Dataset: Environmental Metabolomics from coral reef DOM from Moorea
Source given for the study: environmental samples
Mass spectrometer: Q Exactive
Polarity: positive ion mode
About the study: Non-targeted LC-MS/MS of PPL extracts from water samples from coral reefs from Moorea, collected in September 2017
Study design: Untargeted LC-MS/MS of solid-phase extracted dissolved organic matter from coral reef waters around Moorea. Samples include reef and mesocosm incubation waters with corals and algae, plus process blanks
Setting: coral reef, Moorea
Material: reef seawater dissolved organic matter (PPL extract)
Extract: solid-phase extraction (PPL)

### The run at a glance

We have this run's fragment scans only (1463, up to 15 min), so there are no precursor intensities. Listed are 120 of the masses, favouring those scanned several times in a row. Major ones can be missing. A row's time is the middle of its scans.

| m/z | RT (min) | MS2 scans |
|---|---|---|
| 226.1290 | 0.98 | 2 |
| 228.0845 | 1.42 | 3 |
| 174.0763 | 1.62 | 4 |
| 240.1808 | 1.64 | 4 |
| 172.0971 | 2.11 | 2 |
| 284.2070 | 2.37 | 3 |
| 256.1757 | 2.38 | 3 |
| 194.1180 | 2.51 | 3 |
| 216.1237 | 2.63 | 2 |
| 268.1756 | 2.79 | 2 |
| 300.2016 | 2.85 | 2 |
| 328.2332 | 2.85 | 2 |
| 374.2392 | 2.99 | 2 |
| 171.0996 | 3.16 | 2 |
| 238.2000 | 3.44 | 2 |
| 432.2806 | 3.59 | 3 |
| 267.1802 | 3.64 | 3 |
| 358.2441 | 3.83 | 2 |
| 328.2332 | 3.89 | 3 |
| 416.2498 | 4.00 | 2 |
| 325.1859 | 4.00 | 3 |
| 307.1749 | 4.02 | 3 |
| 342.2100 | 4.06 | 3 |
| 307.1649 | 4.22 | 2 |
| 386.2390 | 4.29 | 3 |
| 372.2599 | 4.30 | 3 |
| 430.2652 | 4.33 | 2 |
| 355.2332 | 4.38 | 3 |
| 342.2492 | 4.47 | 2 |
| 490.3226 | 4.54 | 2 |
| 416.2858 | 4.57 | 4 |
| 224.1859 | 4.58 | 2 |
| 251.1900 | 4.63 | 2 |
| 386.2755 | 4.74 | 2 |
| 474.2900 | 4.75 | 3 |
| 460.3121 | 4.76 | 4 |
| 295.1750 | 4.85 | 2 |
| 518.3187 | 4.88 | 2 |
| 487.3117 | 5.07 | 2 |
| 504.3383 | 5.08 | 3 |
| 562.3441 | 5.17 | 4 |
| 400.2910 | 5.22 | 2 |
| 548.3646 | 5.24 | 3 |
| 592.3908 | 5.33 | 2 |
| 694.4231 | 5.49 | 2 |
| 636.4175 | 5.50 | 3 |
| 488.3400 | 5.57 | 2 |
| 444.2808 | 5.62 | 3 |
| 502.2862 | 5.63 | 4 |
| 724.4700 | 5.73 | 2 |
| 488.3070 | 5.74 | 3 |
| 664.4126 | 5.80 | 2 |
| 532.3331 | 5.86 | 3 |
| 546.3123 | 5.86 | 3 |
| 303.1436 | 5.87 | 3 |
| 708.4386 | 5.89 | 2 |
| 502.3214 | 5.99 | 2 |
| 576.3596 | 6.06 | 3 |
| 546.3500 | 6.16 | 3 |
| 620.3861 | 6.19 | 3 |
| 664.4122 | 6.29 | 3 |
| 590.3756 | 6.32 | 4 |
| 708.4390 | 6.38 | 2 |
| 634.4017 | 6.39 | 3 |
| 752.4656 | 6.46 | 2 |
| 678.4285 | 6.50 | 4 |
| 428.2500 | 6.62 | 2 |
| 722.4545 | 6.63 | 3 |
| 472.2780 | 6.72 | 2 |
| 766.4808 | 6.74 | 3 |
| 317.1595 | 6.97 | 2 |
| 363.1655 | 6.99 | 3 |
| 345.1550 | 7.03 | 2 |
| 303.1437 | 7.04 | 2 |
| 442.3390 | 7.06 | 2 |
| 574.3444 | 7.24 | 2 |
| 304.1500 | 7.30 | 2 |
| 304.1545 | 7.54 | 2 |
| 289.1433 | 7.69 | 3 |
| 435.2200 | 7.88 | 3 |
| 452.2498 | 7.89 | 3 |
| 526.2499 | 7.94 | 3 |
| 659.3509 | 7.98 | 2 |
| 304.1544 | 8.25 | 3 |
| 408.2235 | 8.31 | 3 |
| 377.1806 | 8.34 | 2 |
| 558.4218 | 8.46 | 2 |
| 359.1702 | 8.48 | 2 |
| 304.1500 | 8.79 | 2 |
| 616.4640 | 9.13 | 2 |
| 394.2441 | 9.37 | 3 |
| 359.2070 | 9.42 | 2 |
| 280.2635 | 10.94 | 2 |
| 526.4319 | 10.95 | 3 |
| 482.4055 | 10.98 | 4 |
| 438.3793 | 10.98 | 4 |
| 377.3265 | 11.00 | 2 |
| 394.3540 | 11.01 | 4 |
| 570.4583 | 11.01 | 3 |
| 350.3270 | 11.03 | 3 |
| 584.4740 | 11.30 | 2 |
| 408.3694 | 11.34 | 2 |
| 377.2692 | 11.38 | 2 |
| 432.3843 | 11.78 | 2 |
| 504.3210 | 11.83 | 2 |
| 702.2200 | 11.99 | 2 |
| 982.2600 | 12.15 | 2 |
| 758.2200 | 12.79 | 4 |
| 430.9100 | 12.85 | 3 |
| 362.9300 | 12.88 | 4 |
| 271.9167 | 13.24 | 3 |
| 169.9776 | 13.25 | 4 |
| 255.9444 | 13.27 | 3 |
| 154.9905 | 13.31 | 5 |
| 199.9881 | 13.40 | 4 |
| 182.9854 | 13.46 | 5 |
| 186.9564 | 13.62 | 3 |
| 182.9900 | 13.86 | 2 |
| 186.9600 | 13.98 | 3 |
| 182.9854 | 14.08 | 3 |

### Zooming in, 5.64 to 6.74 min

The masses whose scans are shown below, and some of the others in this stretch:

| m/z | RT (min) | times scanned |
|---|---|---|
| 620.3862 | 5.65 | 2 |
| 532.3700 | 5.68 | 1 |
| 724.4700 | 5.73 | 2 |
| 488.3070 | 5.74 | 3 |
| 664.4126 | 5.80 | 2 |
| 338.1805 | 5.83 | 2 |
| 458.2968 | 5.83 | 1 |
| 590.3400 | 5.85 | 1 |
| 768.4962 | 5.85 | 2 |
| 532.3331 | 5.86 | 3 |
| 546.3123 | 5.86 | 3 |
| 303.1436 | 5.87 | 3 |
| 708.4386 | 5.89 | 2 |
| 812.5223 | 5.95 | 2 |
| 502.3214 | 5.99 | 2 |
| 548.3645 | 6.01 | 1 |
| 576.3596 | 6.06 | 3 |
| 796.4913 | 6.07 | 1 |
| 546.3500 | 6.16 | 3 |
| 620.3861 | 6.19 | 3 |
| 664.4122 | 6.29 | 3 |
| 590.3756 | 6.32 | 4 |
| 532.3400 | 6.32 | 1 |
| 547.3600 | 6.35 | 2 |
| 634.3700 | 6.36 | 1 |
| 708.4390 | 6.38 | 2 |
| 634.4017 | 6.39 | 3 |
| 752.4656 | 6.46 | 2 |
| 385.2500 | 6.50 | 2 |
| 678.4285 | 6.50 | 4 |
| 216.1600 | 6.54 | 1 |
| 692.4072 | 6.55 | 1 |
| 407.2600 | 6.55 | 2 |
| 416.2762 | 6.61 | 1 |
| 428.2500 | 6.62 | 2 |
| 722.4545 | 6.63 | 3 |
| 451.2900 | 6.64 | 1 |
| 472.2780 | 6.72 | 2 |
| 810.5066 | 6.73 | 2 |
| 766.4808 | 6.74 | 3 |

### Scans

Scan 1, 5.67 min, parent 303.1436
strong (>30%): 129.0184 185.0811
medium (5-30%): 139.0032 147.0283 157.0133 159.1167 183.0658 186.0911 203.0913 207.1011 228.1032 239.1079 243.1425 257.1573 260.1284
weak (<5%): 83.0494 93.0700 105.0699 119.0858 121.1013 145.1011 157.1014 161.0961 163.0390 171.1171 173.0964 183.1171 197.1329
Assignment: Likely formula C14H22O7 ([M+H]+, ion C14H23O7+).
Peak formulas, by exact mass: 83.0494 C5H7O+; 93.0700 C7H9+; 119.0858 C9H11+; 129.0184 C5H5O4+; 147.0283 C5H7O5+; 157.0133 C6H5O5+; 157.1014 C12H13+; 159.1167 C12H15+; 161.0961 C11H13O+; 173.0964 C12H13O+; 183.0658 C9H11O4+; 185.0811 C9H13O4+; 203.0913 C9H15O5+; 207.1011 C12H15O3+

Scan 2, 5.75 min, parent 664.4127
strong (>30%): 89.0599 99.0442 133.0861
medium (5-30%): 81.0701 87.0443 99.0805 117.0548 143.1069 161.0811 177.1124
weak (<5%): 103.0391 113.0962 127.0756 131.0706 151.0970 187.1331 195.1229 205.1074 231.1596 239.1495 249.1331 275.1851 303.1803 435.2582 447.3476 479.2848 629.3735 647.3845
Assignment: Likely formula C29H58O15 ([M+NH4]+, ion C29H62NO15+).
Peak formulas, by exact mass: 81.0701 C6H9+; 87.0443 C4H7O2+; 89.0599 C4H9O2+; 99.0442 C5H7O2+; 99.0805 C6H11O+; 117.0548 C5H9O3+; 143.1069 C8H15O2+; 161.0811 C7H13O4+; 177.1124 C8H17O4+; 205.1074 C9H17O5+; 647.3845 C29H59O15+

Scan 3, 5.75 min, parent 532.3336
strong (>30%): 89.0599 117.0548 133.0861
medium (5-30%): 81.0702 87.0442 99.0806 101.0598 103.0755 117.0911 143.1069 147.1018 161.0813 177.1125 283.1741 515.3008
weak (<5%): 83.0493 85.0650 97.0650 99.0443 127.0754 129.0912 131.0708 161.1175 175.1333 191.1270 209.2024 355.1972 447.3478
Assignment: Likely formula C23H46O12 ([M+NH4]+, ion C23H50NO12+).
Peak formulas, by exact mass: 81.0702 C6H9+; 87.0442 C4H7O2+; 89.0599 C4H9O2+; 99.0806 C6H11O+; 101.0598 C5H9O2+; 103.0755 C5H11O2+; 117.0548 C5H9O3+; 117.0911 C6H13O2+; 127.0754 C7H11O2+; 131.0708 C6H11O3+; 143.1069 C8H15O2+; 147.1018 C7H15O3+; 161.0813 C7H13O4+; 161.1175 C8H17O3+; 175.1333 C9H19O3+; 177.1125 C8H17O4+; 355.1972 C15H31O9+

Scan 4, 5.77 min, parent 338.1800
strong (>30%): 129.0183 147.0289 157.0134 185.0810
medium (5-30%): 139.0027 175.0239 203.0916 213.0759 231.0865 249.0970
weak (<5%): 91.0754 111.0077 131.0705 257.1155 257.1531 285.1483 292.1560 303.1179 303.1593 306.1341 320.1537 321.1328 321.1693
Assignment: Likely formula C14H24O8 ([M+NH4]+, ion C14H28NO8+).
Peak formulas, by exact mass: 129.0183 C5H5O4+; 147.0289 C5H7O5+; 157.0134 C6H5O5+; 175.0239 C6H7O6+; 185.0810 C9H13O4+; 203.0916 C9H15O5+; 249.0970 C10H17O7+

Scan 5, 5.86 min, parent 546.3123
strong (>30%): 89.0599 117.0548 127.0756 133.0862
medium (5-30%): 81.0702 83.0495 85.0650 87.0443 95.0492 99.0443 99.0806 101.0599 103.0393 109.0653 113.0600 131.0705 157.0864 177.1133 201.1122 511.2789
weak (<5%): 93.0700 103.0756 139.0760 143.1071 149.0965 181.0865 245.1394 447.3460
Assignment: Likely formula C23H44O13 ([M+NH4]+, ion C23H48NO13+). A better scan would help confirm this.
Structure candidates for C23H44O13 [M+NH4]+, most likely first: COC(=O)CCOCCOCCOCCOCCOCCOCCOCCOCCOCCC(=O)O 15%; COC(=O)CCOCCOCCOCCOCCOCCOCCOCCOCCOCC(=O)OC 5%; not listed 80%
Peak formulas, by exact mass: 81.0702 C6H9+; 83.0495 C5H7O+; 85.0650 C5H9O+; 87.0443 C4H7O2+; 89.0599 C4H9O2+; 93.0700 C7H9+; 95.0492 C6H7O+; 99.0443 C5H7O2+; 99.0806 C6H11O+; 101.0599 C5H9O2+; 103.0393 C4H7O3+; 109.0653 C7H9O+; 113.0600 C6H9O2+; 117.0548 C5H9O3+; 127.0756 C7H11O2+; 131.0705 C6H11O3+; 139.0760 C8H11O2+; 143.1071 C8H15O2+; 157.0864 C8H13O3+; 177.1133 C8H17O4+; 201.1122 C10H17O4+; 245.1394 C12H21O5+

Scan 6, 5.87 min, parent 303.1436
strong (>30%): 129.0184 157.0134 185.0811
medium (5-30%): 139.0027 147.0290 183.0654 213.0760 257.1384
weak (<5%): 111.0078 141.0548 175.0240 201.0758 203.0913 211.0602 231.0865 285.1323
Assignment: Appears at about the same time as scan 4, and together they fit one molecule, C14H24O8, as [M+NH4]+ there and [M+H-H2O]+ here. So this ion is probably C14H23O7+.
Peak formulas, by exact mass: 129.0184 C5H5O4+; 147.0290 C5H7O5+; 157.0134 C6H5O5+; 183.0654 C9H11O4+; 185.0811 C9H13O4+; 213.0760 C10H13O5+; 257.1384 C13H21O5+

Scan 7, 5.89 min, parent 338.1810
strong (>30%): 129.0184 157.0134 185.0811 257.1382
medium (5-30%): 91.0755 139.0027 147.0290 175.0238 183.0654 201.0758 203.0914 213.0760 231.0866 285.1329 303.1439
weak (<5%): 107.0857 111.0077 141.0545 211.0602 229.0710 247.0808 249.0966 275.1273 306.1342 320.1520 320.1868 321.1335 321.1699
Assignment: Likely formula C14H24O8 ([M+NH4]+, ion C14H28NO8+).
Peak formulas, by exact mass: 91.0755 C4H11O2+; 129.0184 C5H5O4+; 147.0290 C5H7O5+; 157.0134 C6H5O5+; 175.0238 C6H7O6+; 183.0654 C9H11O4+; 185.0811 C9H13O4+; 203.0914 C9H15O5+; 257.1382 C13H21O5+; 285.1329 C14H21O6+; 303.1439 C14H23O7+

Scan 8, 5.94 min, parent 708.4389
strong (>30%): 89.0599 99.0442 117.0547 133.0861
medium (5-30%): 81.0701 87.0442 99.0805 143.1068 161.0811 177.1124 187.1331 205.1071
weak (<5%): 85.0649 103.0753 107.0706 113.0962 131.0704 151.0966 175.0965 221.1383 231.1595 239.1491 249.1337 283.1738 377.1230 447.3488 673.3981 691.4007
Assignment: Likely formula C31H62O16 ([M+NH4]+, ion C31H66NO16+).
Peak formulas, by exact mass: 81.0701 C6H9+; 87.0442 C4H7O2+; 89.0599 C4H9O2+; 99.0442 C5H7O2+; 99.0805 C6H11O+; 117.0547 C5H9O3+; 131.0704 C6H11O3+; 143.1068 C8H15O2+; 161.0811 C7H13O4+; 177.1124 C8H17O4+; 187.1331 C10H19O3+; 205.1071 C9H17O5+; 231.1595 C12H23O4+; 249.1337 C11H21O6+

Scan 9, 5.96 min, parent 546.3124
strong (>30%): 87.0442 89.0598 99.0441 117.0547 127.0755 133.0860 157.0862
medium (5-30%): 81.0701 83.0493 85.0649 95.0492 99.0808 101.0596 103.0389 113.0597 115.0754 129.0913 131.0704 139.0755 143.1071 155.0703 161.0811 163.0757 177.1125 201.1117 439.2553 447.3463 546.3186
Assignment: Likely formula C23H44O13 ([M+NH4]+, ion C23H48NO13+). Class: Carboxylic acids and derivatives. A better scan would help confirm this.
Structure candidates for C23H44O13 [M+NH4]+, most likely first: COC(=O)CCOCCOCCOCCOCCOCCOCCOCCOCCOCCC(=O)O 17%; COC(=O)CCOCCOCCOCCOCCOCCOCCOCCOCCOCC(=O)OC 5%; not listed 78%
Peak formulas, by exact mass: 81.0701 C6H9+; 83.0493 C5H7O+; 85.0649 C5H9O+; 87.0442 C4H7O2+; 89.0598 C4H9O2+; 95.0492 C6H7O+; 99.0441 C5H7O2+; 99.0808 C6H11O+; 101.0596 C5H9O2+; 103.0389 C4H7O3+; 113.0597 C6H9O2+; 115.0754 C6H11O2+; 117.0547 C5H9O3+; 127.0755 C7H11O2+; 129.0913 C7H13O2+; 131.0704 C6H11O3+; 139.0755 C8H11O2+; 143.1071 C8H15O2+; 155.0703 C8H11O3+; 157.0862 C8H13O3+; 161.0811 C7H13O4+; 163.0757 C10H11O2+; 177.1125 C8H17O4+; 201.1117 C10H17O4+; 439.2553 C20H39O10+; 546.3186 C23H48NO13+ (precursor)

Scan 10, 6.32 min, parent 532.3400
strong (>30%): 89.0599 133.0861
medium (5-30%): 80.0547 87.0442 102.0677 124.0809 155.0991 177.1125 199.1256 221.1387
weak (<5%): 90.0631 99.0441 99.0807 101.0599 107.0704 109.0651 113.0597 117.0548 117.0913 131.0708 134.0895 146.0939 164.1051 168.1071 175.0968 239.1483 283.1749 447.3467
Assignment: Ranked ion formulas (unconfirmed): C27H51NO7P+ 0.53. Top candidate: [M+H]+ of C27H50NO7P. Assuming C27H51NO7P+: fragment formulas: 99.0441 C5H7O2+, 87.0442 C4H7O2+. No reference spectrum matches.

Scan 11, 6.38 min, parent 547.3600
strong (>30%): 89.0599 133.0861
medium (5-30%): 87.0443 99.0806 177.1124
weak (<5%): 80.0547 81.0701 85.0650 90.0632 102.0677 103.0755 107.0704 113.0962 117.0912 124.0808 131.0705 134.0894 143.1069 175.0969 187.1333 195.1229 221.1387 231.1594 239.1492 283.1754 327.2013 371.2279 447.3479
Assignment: By mass alone: 99.0806 C6H11O+, 89.0599 C4H9O2+, 87.0443 C4H7O2+. Often a marker: 89.0599 (polyethylene glycol unit); isomers are possible. Ranked ion formulas (unconfirmed): C27H51N2O9+ 0.23; C30H52NaO7+ 0.10. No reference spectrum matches.

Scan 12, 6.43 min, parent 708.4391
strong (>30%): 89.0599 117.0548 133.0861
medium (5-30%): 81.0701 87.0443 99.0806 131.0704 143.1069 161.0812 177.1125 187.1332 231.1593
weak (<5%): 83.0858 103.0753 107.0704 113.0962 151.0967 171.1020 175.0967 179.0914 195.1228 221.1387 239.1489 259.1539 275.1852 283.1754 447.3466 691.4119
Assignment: Ion formula probably C31H66NO16+.
Peak formulas, by exact mass: 81.0701 C6H9+; 87.0443 C4H7O2+; 89.0599 C4H9O2+; 99.0806 C6H11O+; 113.0962 C7H13O+; 117.0548 C5H9O3+; 131.0704 C6H11O3+; 143.1069 C8H15O2+; 161.0812 C7H13O4+; 177.1125 C8H17O4+; 187.1332 C10H19O3+; 231.1593 C12H23O4+

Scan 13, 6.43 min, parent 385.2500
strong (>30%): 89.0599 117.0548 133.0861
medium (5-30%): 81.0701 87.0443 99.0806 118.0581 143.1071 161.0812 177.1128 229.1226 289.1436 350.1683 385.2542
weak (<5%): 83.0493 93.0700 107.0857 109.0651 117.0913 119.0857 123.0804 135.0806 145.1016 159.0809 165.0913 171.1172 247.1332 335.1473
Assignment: By mass alone: 161.0812 C7H13O4+, 143.1071 C8H15O2+, 117.0548 C5H9O3+, 99.0806 C6H11O+, 89.0599 C4H9O2+, 87.0443 C4H7O2+, 81.0701 C6H9+. Often a marker: 89.0599 (polyethylene glycol unit); isomers are possible. Formula: undetermined. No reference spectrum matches.

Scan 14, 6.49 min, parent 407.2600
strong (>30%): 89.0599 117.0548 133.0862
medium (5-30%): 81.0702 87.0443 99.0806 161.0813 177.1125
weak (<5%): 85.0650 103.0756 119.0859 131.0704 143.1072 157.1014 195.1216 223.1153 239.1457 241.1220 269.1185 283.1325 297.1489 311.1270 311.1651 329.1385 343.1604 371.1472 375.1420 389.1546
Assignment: By mass alone: 161.0813 C7H13O4+, 117.0548 C5H9O3+, 99.0806 C6H11O+, 89.0599 C4H9O2+, 87.0443 C4H7O2+, 81.0702 C6H9+. Often a marker: 89.0599 (polyethylene glycol unit); isomers are possible. Formula: undetermined. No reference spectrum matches.

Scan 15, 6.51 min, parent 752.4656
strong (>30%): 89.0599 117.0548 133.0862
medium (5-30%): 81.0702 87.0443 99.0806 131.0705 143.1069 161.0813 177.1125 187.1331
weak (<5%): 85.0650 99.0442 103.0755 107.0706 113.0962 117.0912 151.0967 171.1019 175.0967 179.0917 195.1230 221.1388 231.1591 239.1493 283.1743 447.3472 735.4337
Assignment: Ion formula probably C33H70NO17+.
Peak formulas, by exact mass: 81.0702 C6H9+; 87.0443 C4H7O2+; 89.0599 C4H9O2+; 99.0806 C6H11O+; 113.0962 C7H13O+; 117.0548 C5H9O3+; 131.0705 C6H11O3+; 143.1069 C8H15O2+; 161.0813 C7H13O4+; 177.1125 C8H17O4+; 187.1331 C10H19O3+; 231.1591 C12H23O4+

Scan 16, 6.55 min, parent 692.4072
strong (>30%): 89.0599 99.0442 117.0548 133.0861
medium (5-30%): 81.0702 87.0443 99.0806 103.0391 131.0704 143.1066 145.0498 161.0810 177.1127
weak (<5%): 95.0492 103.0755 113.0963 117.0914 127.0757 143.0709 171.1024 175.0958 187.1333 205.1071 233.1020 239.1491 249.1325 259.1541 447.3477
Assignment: Likely formula C30H58O16 ([M+NH4]+, ion C30H62NO16+).
Peak formulas, by exact mass: 81.0702 C6H9+; 87.0443 C4H7O2+; 89.0599 C4H9O2+; 99.0442 C5H7O2+; 99.0806 C6H11O+; 103.0391 C4H7O3+; 117.0548 C5H9O3+; 131.0704 C6H11O3+; 143.1066 C8H15O2+; 145.0498 C6H9O4+; 161.0810 C7H13O4+; 177.1127 C8H17O4+; 205.1071 C9H17O5+

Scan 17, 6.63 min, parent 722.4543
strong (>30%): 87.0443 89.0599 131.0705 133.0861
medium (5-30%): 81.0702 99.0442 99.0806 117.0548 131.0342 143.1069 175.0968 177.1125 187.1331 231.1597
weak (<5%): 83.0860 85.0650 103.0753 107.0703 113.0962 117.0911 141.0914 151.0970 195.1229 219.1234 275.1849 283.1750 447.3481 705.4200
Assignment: Likely formula C32H64O16 ([M+NH4]+, ion C32H68NO16+).
Peak formulas, by exact mass: 81.0702 C6H9+; 87.0443 C4H7O2+; 89.0599 C4H9O2+; 99.0442 C5H7O2+; 99.0806 C6H11O+; 103.0753 C5H11O2+; 117.0548 C5H9O3+; 117.0911 C6H13O2+; 131.0342 C5H7O4+; 131.0705 C6H11O3+; 143.1069 C8H15O2+; 175.0968 C8H15O4+; 177.1125 C8H17O4+; 187.1331 C10H19O3+; 231.1597 C12H23O4+

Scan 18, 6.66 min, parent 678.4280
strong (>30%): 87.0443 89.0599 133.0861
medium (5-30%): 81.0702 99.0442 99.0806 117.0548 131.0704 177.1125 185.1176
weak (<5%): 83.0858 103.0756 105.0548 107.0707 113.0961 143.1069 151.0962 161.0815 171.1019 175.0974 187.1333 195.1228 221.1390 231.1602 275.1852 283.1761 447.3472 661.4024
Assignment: Likely formula C30H60O15 ([M+NH4]+, ion C30H64NO15+).
Peak formulas, by exact mass: 81.0702 C6H9+; 87.0443 C4H7O2+; 89.0599 C4H9O2+; 99.0442 C5H7O2+; 99.0806 C6H11O+; 113.0961 C7H13O+; 117.0548 C5H9O3+; 131.0704 C6H11O3+; 177.1125 C8H17O4+; 185.1176 C10H17O3+

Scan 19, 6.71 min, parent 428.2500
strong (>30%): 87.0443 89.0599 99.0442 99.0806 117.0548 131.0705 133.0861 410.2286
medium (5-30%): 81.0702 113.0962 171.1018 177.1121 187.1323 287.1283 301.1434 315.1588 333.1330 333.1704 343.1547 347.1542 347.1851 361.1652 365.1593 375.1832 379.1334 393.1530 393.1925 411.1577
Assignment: Ion formula probably C18H38NO10+. A better scan would help confirm this.
Peak formulas, by exact mass: 81.0702 C6H9+; 87.0443 C4H7O2+; 89.0599 C4H9O2+; 99.0442 C5H7O2+; 99.0806 C6H11O+; 113.0962 C7H13O+; 117.0548 C5H9O3+; 131.0705 C6H11O3+; 171.1018 C9H15O3+; 177.1121 C8H17O4+; 187.1323 C10H19O3+

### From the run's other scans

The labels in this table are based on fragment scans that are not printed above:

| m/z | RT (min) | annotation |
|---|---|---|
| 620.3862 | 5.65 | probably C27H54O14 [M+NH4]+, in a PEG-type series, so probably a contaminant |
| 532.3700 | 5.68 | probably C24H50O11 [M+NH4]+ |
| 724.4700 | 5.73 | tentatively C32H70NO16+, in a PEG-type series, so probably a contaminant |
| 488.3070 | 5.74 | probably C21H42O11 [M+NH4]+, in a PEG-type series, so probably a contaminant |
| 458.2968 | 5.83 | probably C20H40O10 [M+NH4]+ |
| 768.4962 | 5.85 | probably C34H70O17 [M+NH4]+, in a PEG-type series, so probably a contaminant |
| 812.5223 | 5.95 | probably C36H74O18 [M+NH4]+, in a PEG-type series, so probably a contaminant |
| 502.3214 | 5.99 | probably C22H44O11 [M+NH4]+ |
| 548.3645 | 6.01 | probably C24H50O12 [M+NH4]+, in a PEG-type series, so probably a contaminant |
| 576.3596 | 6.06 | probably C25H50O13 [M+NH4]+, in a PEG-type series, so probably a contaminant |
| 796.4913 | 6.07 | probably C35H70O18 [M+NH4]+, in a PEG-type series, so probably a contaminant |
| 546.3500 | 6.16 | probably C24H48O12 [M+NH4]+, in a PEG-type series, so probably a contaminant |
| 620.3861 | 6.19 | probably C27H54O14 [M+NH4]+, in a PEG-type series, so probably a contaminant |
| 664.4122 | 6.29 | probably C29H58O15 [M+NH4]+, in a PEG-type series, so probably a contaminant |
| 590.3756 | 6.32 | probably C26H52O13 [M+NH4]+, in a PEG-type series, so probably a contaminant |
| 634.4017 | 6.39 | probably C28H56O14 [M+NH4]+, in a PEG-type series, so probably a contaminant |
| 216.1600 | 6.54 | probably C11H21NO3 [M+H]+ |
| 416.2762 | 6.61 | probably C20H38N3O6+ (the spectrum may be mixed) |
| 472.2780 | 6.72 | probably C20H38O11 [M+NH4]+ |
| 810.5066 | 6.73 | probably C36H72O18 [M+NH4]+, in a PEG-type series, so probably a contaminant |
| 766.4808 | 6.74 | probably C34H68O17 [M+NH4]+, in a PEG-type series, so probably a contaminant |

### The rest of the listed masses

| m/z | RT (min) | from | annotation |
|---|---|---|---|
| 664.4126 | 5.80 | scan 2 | probably C29H58O15 [M+NH4]+, in a PEG-type series, so probably a contaminant |
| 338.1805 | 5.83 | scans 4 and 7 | probably C14H24O8 [M+NH4]+ |
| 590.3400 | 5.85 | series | likely a PEG-type polymer or detergent, one of a series 44.026 Da apart in neutral mass |
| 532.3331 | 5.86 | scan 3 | probably C23H46O12 [M+NH4]+, in a PEG-type series, so probably a contaminant |
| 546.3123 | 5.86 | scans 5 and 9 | probably C23H44O13 [M+NH4]+, in a PEG-type series, so probably a contaminant |
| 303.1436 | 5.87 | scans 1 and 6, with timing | probably [M+H-H2O]+ of the molecule that gives 338.1805 (C14H24O8) |
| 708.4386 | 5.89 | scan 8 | probably C31H62O16 [M+NH4]+, in a PEG-type series, so probably a contaminant |
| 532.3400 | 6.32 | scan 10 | unknown |
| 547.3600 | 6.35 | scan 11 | unknown |
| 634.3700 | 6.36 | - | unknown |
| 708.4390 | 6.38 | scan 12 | tentatively C31H66NO16+, in a PEG-type series, so probably a contaminant |
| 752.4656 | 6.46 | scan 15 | tentatively C33H70NO17+, in a PEG-type series, so probably a contaminant |
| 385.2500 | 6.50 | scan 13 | unknown |
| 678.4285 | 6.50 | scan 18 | probably C30H60O15 [M+NH4]+, in a PEG-type series, so probably a contaminant |
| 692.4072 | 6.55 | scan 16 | probably C30H58O16 [M+NH4]+ |
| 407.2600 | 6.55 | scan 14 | unknown |
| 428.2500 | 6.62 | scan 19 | tentatively C18H38NO10+ |
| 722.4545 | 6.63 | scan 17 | probably C32H64O16 [M+NH4]+, in a PEG-type series, so probably a contaminant |
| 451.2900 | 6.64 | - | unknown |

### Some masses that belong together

- At 5.83 min, 2 masses probably come from one molecule, C14H24O8: 338.1805 [M+NH4]+ and 303.1436 [M+H-H2O]+.